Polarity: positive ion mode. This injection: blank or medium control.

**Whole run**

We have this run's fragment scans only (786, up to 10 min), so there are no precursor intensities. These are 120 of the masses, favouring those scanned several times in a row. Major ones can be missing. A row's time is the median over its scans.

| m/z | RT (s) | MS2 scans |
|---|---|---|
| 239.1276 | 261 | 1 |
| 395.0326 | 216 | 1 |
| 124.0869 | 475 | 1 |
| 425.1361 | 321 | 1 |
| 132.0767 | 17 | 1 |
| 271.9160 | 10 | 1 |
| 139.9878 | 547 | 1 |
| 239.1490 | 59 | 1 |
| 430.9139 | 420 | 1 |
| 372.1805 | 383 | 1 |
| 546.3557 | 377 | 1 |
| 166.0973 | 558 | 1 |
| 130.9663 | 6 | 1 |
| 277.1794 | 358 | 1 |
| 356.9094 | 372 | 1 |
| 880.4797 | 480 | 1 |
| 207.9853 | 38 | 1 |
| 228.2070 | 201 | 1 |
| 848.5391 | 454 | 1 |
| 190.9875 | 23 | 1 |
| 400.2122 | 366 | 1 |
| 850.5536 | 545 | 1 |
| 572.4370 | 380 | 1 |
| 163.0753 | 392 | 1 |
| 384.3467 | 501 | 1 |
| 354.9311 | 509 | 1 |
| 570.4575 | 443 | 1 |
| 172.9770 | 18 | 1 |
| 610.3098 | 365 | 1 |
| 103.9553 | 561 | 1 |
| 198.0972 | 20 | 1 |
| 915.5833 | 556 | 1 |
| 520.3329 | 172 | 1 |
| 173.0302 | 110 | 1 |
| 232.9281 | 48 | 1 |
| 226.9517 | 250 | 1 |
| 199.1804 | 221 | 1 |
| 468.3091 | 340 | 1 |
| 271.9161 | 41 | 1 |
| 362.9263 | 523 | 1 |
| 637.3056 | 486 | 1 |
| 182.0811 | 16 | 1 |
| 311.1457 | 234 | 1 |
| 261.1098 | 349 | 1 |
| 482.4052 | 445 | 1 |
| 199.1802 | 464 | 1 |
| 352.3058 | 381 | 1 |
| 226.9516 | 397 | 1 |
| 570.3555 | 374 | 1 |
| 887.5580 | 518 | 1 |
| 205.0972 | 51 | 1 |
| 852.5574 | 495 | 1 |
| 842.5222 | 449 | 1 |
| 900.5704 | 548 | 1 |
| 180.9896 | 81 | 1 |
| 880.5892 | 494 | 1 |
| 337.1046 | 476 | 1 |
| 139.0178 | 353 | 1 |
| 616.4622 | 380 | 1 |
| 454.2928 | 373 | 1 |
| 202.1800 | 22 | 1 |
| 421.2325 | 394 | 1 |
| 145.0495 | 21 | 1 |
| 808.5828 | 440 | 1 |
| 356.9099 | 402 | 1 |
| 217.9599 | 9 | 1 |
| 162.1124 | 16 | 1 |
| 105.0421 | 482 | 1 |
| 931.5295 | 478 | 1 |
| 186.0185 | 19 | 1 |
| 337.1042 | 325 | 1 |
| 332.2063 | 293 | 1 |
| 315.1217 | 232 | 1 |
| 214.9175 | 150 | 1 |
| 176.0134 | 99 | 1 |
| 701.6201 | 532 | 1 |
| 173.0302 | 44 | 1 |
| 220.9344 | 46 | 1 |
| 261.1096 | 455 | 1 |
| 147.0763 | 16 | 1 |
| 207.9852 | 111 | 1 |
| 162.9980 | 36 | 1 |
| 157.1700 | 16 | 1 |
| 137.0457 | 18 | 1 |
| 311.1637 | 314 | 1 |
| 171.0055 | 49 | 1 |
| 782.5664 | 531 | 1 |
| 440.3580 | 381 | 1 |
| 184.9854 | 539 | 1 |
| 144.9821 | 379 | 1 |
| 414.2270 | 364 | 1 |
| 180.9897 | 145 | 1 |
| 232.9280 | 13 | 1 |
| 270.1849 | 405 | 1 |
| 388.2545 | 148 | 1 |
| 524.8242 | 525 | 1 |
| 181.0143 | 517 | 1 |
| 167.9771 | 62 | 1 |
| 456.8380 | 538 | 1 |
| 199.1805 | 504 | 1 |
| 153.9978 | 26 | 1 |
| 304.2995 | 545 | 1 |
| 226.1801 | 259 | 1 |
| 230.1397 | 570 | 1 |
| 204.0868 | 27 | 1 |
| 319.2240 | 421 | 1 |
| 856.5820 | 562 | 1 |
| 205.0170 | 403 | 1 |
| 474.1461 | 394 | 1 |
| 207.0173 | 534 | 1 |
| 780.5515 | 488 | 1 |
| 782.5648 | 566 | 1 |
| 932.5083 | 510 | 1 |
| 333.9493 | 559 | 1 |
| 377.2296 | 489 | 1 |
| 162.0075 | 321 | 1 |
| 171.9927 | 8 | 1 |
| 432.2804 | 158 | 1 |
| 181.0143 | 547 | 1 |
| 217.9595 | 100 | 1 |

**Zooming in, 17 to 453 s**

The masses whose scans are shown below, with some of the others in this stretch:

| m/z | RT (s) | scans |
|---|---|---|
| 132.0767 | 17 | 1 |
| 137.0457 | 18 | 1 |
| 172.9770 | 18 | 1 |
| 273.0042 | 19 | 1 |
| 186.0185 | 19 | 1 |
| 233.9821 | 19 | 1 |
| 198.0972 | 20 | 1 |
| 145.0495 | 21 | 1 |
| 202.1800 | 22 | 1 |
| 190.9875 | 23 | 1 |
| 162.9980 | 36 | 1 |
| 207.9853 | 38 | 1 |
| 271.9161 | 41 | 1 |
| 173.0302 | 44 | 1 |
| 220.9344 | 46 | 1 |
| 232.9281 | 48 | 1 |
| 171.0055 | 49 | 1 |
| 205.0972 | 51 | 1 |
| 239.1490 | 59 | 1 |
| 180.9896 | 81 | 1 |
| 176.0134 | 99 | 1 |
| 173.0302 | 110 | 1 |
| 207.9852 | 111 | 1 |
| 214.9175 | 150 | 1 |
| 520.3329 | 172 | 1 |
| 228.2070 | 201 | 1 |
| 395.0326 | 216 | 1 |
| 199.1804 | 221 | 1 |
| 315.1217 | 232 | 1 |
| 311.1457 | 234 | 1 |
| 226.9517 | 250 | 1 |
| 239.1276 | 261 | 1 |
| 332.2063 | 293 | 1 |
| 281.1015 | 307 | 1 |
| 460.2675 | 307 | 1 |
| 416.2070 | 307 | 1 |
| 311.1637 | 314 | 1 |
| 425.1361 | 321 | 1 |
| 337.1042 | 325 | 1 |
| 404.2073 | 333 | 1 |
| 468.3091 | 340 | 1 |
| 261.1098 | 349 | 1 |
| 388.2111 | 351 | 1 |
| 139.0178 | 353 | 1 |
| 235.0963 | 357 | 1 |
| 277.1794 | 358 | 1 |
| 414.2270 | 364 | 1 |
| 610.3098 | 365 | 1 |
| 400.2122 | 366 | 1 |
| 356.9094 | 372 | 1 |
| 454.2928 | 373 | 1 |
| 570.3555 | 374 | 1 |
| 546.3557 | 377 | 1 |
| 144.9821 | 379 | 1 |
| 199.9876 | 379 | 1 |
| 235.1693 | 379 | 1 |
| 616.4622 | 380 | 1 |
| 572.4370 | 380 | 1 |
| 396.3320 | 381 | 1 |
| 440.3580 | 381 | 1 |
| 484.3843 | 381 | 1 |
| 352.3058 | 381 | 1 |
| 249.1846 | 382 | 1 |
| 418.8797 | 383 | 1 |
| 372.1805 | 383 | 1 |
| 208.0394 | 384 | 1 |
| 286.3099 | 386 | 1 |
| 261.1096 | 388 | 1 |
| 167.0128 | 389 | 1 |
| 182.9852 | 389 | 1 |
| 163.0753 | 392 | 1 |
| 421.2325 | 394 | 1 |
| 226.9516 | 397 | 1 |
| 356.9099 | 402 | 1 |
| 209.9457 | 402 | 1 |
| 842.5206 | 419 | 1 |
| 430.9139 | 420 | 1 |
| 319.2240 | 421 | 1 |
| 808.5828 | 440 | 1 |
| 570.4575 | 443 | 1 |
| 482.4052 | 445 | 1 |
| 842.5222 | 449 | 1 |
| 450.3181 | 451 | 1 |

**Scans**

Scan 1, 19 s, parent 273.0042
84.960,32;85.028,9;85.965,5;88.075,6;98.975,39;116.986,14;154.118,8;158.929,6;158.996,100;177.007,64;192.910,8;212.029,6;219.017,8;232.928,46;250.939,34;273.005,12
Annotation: No confident formula. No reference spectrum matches.

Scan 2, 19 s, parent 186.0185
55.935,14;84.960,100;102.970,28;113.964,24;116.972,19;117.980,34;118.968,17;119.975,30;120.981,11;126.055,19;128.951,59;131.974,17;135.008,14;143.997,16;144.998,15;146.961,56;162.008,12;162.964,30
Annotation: Likely inorganic or metal-containing ion. (p = 0.80)

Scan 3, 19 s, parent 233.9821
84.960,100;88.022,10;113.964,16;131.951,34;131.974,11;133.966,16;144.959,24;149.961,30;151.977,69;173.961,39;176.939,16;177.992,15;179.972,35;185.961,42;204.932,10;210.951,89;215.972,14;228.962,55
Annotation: Likely inorganic or metal-containing ion. (p = 0.65)

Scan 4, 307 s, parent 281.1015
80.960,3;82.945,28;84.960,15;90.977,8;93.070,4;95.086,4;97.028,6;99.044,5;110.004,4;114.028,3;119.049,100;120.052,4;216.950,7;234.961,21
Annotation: Losses from the precursor: C6H10O5 to 119.049. Ion formula probably C14H17O6+. (p = 0.64).
Candidates for C14H18O7 [M+H-H2O]+, with the chance of each:
  Cc1ccc(C(=O)OCC2OC(O)C(O)C(O)C2O)cc1 (in silico), p=15%
  other, p=85%

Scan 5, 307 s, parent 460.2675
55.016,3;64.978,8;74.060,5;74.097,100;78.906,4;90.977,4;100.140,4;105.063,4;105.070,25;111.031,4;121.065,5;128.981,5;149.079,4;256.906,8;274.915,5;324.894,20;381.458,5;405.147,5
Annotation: Ion formula probably C26H38NO6+. This scan alone may not settle the call. (p = 0.54)

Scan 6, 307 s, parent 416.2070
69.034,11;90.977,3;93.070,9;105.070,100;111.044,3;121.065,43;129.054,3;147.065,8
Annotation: Ion formula probably C18H35NNaO6S+. This ion alone may not settle the call. (p = 0.57)

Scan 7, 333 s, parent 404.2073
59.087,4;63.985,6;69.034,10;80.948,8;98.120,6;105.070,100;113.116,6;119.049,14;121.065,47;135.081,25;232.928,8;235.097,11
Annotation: Fragments: 235.097 C13H15O4+, 135.081 C9H11O+, 121.065 C8H9O+, 119.049 C8H7O+, 105.070 C8H9+, 69.034 C4H5O+. Ion C22H30NO6+, likely [M+NH4]+ of C22H26O6; structure open. (p = 0.87).
Candidates for C22H26O6 [M+NH4]+, with the chance of each:
  Cc1ccc(C2OC3COC(c4ccc(C)cc4)OC3C(C(O)CO)O2)cc1, p=34%
  Cc1ccc(C2OCC(C3OC(c4ccc(C)cc4)OC3C(O)CO)O2)cc1, p=11%
  Cc1ccc(C2OCC(C(O)C(O)C3COC(c4ccc(C)cc4)O3)O2)cc1, p=10%
  Cc1ccc(COC2OC3COC(c4ccc(C)cc4)OC3C(O)C2O)cc1, p=7%
  CC1(c2ccccc2)OC2COC(C)(c3ccccc3)OC2C(C(O)CO)O1, p=5%
  other, p=33%

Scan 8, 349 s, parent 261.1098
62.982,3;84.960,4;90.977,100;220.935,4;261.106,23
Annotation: Likely inorganic or metal-containing ion. (p = 0.80)

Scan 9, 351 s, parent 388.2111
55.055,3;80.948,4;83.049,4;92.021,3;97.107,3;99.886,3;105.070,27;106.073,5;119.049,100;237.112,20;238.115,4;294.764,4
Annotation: Ion C22H30NO5+, likely [M+NH4]+ of C22H26O5; structure open. (p = 0.82)

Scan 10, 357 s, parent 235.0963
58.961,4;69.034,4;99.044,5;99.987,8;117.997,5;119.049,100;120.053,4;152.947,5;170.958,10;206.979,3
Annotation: Formula candidates: C13H15O4+, score 0.92. Top candidate: [M+H]+ of C13H14O4. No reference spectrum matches.

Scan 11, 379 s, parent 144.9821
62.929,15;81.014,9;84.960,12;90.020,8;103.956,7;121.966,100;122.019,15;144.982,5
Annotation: Likely inorganic or metal-containing ion. (p = 0.80)

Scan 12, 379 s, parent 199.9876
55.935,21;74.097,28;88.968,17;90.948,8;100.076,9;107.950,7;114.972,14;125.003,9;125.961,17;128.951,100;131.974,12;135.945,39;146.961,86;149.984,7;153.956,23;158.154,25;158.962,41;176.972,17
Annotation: Likely inorganic or metal-containing ion. (p = 0.80)

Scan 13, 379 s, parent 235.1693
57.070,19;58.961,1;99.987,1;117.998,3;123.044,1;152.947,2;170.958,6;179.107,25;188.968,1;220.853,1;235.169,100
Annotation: Losses from the precursor: C4H8 to 179.107. Likely 3,5-Ditert-butyl-4-hydroxybenzaldehyde, CC(C)(C)c1cc(C=O)cc(C(C)(C)C)c1O (C15H22O2, [M+H]+). This scan alone may not settle the call. (p = 0.82).
Candidates for C15H22O2 [M+H]+, with the chance of each:
  3,5-Ditert-butyl-4-hydroxybenzaldehyde, CC(C)(C)c1cc(C=O)cc(C(C)(C)C)c1O, p=82%
  3,5-Di-tert-butylsalicylaldehyde, CC(C)(C)c1cc(C=O)c(O)c(C(C)(C)C)c1, p=6%
  other, p=12%

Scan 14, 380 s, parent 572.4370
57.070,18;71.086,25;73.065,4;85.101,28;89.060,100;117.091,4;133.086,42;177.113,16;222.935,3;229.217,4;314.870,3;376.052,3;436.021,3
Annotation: Assigned ions: 133.086 C6H13O3+, 89.060 C4H9O2+, 85.101 C6H13+, 71.086 C5H11+. [M+NH4]+ of C28H58O10; a weak lead is CCCCCCCCCCOCCOCCOCCOCCOCCOCCOCCOCCOCCO or something close to it. (p = 0.53) Class: Organooxygen compounds.

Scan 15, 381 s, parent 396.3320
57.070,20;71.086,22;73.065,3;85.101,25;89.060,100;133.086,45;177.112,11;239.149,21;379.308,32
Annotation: Fragment formulas: 239.149 C10H23O6+, 133.086 C6H13O3+, 89.060 C4H9O2+, 85.101 C6H13+, 71.086 C5H11+, 57.070 C4H9+. [M+NH4]+ of C20H42O6; a weak lead is 2-[2-[2-[2-(2-decoxyethoxy)ethoxy]ethoxy]ethoxy]ethanol, CCCCCCCCCCOCCOCCOCCOCCOCCO or something close to it. (p = 0.53) Class: Organooxygen compounds.

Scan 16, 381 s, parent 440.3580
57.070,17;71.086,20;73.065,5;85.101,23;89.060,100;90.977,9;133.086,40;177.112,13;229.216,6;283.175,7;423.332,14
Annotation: Losses from the precursor: NH3 to 423.332. [M+NH4]+ of C22H46O7; a weak lead is CCCCCCCCCCOCCOCCOCCOCCOCCOCCO or something close to it. (p = 0.64) Class: Organooxygen compounds.

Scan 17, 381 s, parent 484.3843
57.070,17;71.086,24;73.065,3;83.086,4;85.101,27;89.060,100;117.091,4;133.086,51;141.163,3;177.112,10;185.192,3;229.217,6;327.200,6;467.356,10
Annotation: Assigned ions: 133.086 C6H13O3+, 89.060 C4H9O2+, 85.101 C6H13+. [M+NH4]+ of C24H50O8; a weak lead is CCCCCCCCCCOCCOCCOCCOCCOCCOCCOCCO or something close to it. (p = 0.68) Class: Organooxygen compounds.

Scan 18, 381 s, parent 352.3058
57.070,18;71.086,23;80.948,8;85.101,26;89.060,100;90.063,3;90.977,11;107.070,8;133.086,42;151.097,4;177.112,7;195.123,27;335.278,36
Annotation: Losses from the precursor: NH3 to 335.278. Fragments: 335.278 C18H39O5+, 195.123 C8H19O5+, 85.101 C6H13+, 71.086 C5H11+. [M+NH4]+ of C18H38O5; a weak lead is 2-[2-[2-(2-decoxyethoxy)ethoxy]ethoxy]ethanol, CCCCCCCCCCOCCOCCOCCOCCO or something close to it. (p = 0.62) Class: Organooxygen compounds.

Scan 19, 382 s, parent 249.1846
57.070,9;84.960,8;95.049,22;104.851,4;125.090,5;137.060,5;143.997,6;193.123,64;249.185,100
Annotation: Losses from the precursor: C4H8 to 193.123. Likely 3',5'-Bis(tert-butyl)-4'-hydroxyacetophenone, CC(=O)c1cc(C(C)(C)C)c(O)c(C(C)(C)C)c1 (C16H24O2, [M+H]+). (p = 0.76).
Candidates for C16H24O2 [M+H]+, with the chance of each:
  3',5'-Bis(tert-butyl)-4'-hydroxyacetophenone, CC(=O)c1cc(C(C)(C)C)c(O)c(C(C)(C)C)c1, p=76%
  1-(3,5-dibutyl-4-hydroxyphenyl)ethanone, CCCCc1cc(C(C)=O)cc(CCCC)c1O, p=5%
  other, p=19%

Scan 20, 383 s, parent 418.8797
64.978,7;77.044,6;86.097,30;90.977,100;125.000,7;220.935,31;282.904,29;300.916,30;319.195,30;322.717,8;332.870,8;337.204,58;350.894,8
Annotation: Likely inorganic or metal-containing ion. (p = 0.80)

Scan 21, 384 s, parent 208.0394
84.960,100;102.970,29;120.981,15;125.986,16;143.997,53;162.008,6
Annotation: Reads as calcium adduct ion (CaC7H10N3O2+). (p = 0.80)

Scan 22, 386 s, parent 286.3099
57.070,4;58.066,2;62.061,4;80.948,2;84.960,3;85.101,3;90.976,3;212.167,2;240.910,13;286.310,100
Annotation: The ion is C18H40NO+. This scan alone may not settle the call.

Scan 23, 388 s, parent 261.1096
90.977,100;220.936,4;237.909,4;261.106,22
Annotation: Likely inorganic or metal-containing ion. (p = 0.80)

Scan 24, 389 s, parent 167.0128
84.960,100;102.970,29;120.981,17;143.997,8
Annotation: Likely inorganic or metal-containing ion. (p = 0.80)

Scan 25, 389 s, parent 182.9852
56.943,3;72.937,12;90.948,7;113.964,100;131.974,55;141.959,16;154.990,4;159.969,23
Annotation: Likely inorganic or metal-containing ion. (p = 0.80)

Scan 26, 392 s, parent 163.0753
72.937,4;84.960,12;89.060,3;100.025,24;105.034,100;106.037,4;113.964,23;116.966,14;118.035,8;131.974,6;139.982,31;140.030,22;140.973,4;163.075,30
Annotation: The ion is C10H11O2+.

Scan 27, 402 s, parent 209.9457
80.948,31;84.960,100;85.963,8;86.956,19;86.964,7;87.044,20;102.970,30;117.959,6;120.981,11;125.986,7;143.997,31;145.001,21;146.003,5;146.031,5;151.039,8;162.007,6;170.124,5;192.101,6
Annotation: Likely inorganic or metal-containing ion. (p = 0.80)

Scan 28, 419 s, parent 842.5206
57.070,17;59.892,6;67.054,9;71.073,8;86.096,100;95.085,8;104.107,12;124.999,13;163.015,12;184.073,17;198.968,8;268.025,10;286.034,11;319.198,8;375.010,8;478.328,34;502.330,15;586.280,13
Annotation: No confident formula. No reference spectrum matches.

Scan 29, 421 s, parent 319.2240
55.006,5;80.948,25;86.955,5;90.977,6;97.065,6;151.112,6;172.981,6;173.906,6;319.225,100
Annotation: The ion is C18H32NaO3+. This ion alone may not settle the call.

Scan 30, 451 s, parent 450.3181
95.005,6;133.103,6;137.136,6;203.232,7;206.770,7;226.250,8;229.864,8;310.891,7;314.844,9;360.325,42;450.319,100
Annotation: Ion formula probably C24H45NNaO5+. This ion alone may not settle the call.

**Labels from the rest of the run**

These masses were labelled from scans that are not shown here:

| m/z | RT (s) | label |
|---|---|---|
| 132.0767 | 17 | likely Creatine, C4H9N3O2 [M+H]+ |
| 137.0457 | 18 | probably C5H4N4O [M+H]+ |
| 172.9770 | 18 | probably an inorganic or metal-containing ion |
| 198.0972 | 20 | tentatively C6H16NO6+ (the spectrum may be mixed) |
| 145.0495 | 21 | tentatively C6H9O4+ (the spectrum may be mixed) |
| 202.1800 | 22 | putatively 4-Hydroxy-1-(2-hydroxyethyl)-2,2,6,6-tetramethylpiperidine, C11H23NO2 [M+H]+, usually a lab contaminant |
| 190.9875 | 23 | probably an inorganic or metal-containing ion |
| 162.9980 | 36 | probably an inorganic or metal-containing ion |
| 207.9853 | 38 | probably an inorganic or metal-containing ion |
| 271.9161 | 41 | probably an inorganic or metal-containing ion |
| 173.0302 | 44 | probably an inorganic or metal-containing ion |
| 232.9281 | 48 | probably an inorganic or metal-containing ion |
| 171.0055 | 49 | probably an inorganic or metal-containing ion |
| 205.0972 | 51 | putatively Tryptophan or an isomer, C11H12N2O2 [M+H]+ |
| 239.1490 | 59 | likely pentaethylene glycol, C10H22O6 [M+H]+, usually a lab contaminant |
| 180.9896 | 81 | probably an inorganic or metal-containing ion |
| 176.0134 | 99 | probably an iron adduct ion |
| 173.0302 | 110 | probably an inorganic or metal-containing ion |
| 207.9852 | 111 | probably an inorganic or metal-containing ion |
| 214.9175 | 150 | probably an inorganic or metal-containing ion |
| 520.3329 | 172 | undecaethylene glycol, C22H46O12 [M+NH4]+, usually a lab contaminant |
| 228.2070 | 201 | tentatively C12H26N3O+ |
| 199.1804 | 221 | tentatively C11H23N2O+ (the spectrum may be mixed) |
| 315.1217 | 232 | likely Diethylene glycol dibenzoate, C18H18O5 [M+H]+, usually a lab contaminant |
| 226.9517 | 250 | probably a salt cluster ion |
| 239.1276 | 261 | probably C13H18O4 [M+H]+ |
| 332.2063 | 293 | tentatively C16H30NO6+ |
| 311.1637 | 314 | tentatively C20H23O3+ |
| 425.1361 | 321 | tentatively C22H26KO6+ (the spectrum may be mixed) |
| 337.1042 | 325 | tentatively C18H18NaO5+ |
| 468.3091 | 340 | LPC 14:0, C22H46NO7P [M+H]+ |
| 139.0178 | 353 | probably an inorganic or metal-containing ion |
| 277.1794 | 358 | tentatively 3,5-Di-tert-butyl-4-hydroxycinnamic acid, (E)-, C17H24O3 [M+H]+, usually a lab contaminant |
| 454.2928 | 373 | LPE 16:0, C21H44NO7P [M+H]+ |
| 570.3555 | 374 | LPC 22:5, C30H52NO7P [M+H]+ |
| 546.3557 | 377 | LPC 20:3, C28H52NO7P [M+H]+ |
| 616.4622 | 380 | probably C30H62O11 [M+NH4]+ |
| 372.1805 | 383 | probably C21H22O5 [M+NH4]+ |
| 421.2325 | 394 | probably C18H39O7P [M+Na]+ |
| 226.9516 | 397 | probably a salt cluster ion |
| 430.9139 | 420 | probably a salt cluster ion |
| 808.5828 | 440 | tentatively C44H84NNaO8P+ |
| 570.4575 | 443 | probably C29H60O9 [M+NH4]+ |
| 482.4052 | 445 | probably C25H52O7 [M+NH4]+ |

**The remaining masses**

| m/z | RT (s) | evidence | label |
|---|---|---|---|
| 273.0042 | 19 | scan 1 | no label |
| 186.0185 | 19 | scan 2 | probably an inorganic or metal-containing ion |
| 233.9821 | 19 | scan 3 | probably an inorganic or metal-containing ion |
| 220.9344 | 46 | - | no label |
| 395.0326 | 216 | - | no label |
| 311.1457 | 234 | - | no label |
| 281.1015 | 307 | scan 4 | tentatively C14H17O6+ |
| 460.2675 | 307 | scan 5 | tentatively C26H38NO6+ |
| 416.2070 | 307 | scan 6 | tentatively C18H35NNaO6S+ |
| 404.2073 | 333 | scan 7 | probably C22H26O6 [M+NH4]+ |
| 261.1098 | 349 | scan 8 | probably an inorganic or metal-containing ion |
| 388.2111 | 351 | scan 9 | probably C22H26O5 [M+NH4]+ |
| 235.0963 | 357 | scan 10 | no label |
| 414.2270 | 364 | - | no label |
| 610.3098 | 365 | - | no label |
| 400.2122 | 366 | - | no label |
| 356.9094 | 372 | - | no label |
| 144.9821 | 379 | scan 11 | probably an inorganic or metal-containing ion |
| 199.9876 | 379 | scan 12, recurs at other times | probably an inorganic or metal-containing ion (perhaps background, or a peak's tail) |
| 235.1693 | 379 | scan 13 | likely 3,5-Ditert-butyl-4-hydroxybenzaldehyde, C15H22O2 [M+H]+, usually a lab contaminant |
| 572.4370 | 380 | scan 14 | tentatively CCCCCCCCCCOCCOCCOCCOCCOCCOCCOCCOCCOCCO or an isomer, C28H58O10 [M+NH4]+, usually a lab contaminant |
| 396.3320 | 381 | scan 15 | tentatively 2-[2-[2-[2-(2-decoxyethoxy)ethoxy]ethoxy]ethoxy]ethanol or an isomer, C20H42O6 [M+NH4]+, usually a lab contaminant |
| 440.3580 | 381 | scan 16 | tentatively CCCCCCCCCCOCCOCCOCCOCCOCCOCCO or an isomer, C22H46O7 [M+NH4]+, usually a lab contaminant |
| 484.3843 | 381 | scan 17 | tentatively CCCCCCCCCCOCCOCCOCCOCCOCCOCCOCCO or an isomer, C24H50O8 [M+NH4]+, usually a lab contaminant |
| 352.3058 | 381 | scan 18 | tentatively 2-[2-[2-(2-decoxyethoxy)ethoxy]ethoxy]ethanol or an isomer, C18H38O5 [M+NH4]+, usually a lab contaminant |
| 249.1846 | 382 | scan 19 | likely 3',5'-Bis(tert-butyl)-4'-hydroxyacetophenone, C16H24O2 [M+H]+, usually a lab contaminant |
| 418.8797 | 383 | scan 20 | probably an inorganic or metal-containing ion |
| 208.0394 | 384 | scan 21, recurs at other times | probably a calcium adduct ion (perhaps background, or a peak's tail) |
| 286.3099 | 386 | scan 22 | probably C18H40NO+ |
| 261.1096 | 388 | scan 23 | probably an inorganic or metal-containing ion |
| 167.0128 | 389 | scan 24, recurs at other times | probably an inorganic or metal-containing ion (perhaps background, or a peak's tail) |
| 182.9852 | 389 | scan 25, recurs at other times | probably an inorganic or metal-containing ion (perhaps background, or a peak's tail) |
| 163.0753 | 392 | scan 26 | probably C10H11O2+ |
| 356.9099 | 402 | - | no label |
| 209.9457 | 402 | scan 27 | probably an inorganic or metal-containing ion |
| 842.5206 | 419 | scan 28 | no label |
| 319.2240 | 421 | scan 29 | probably C18H32NaO3+ |
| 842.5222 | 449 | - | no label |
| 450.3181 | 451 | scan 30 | tentatively C24H45NNaO5+ |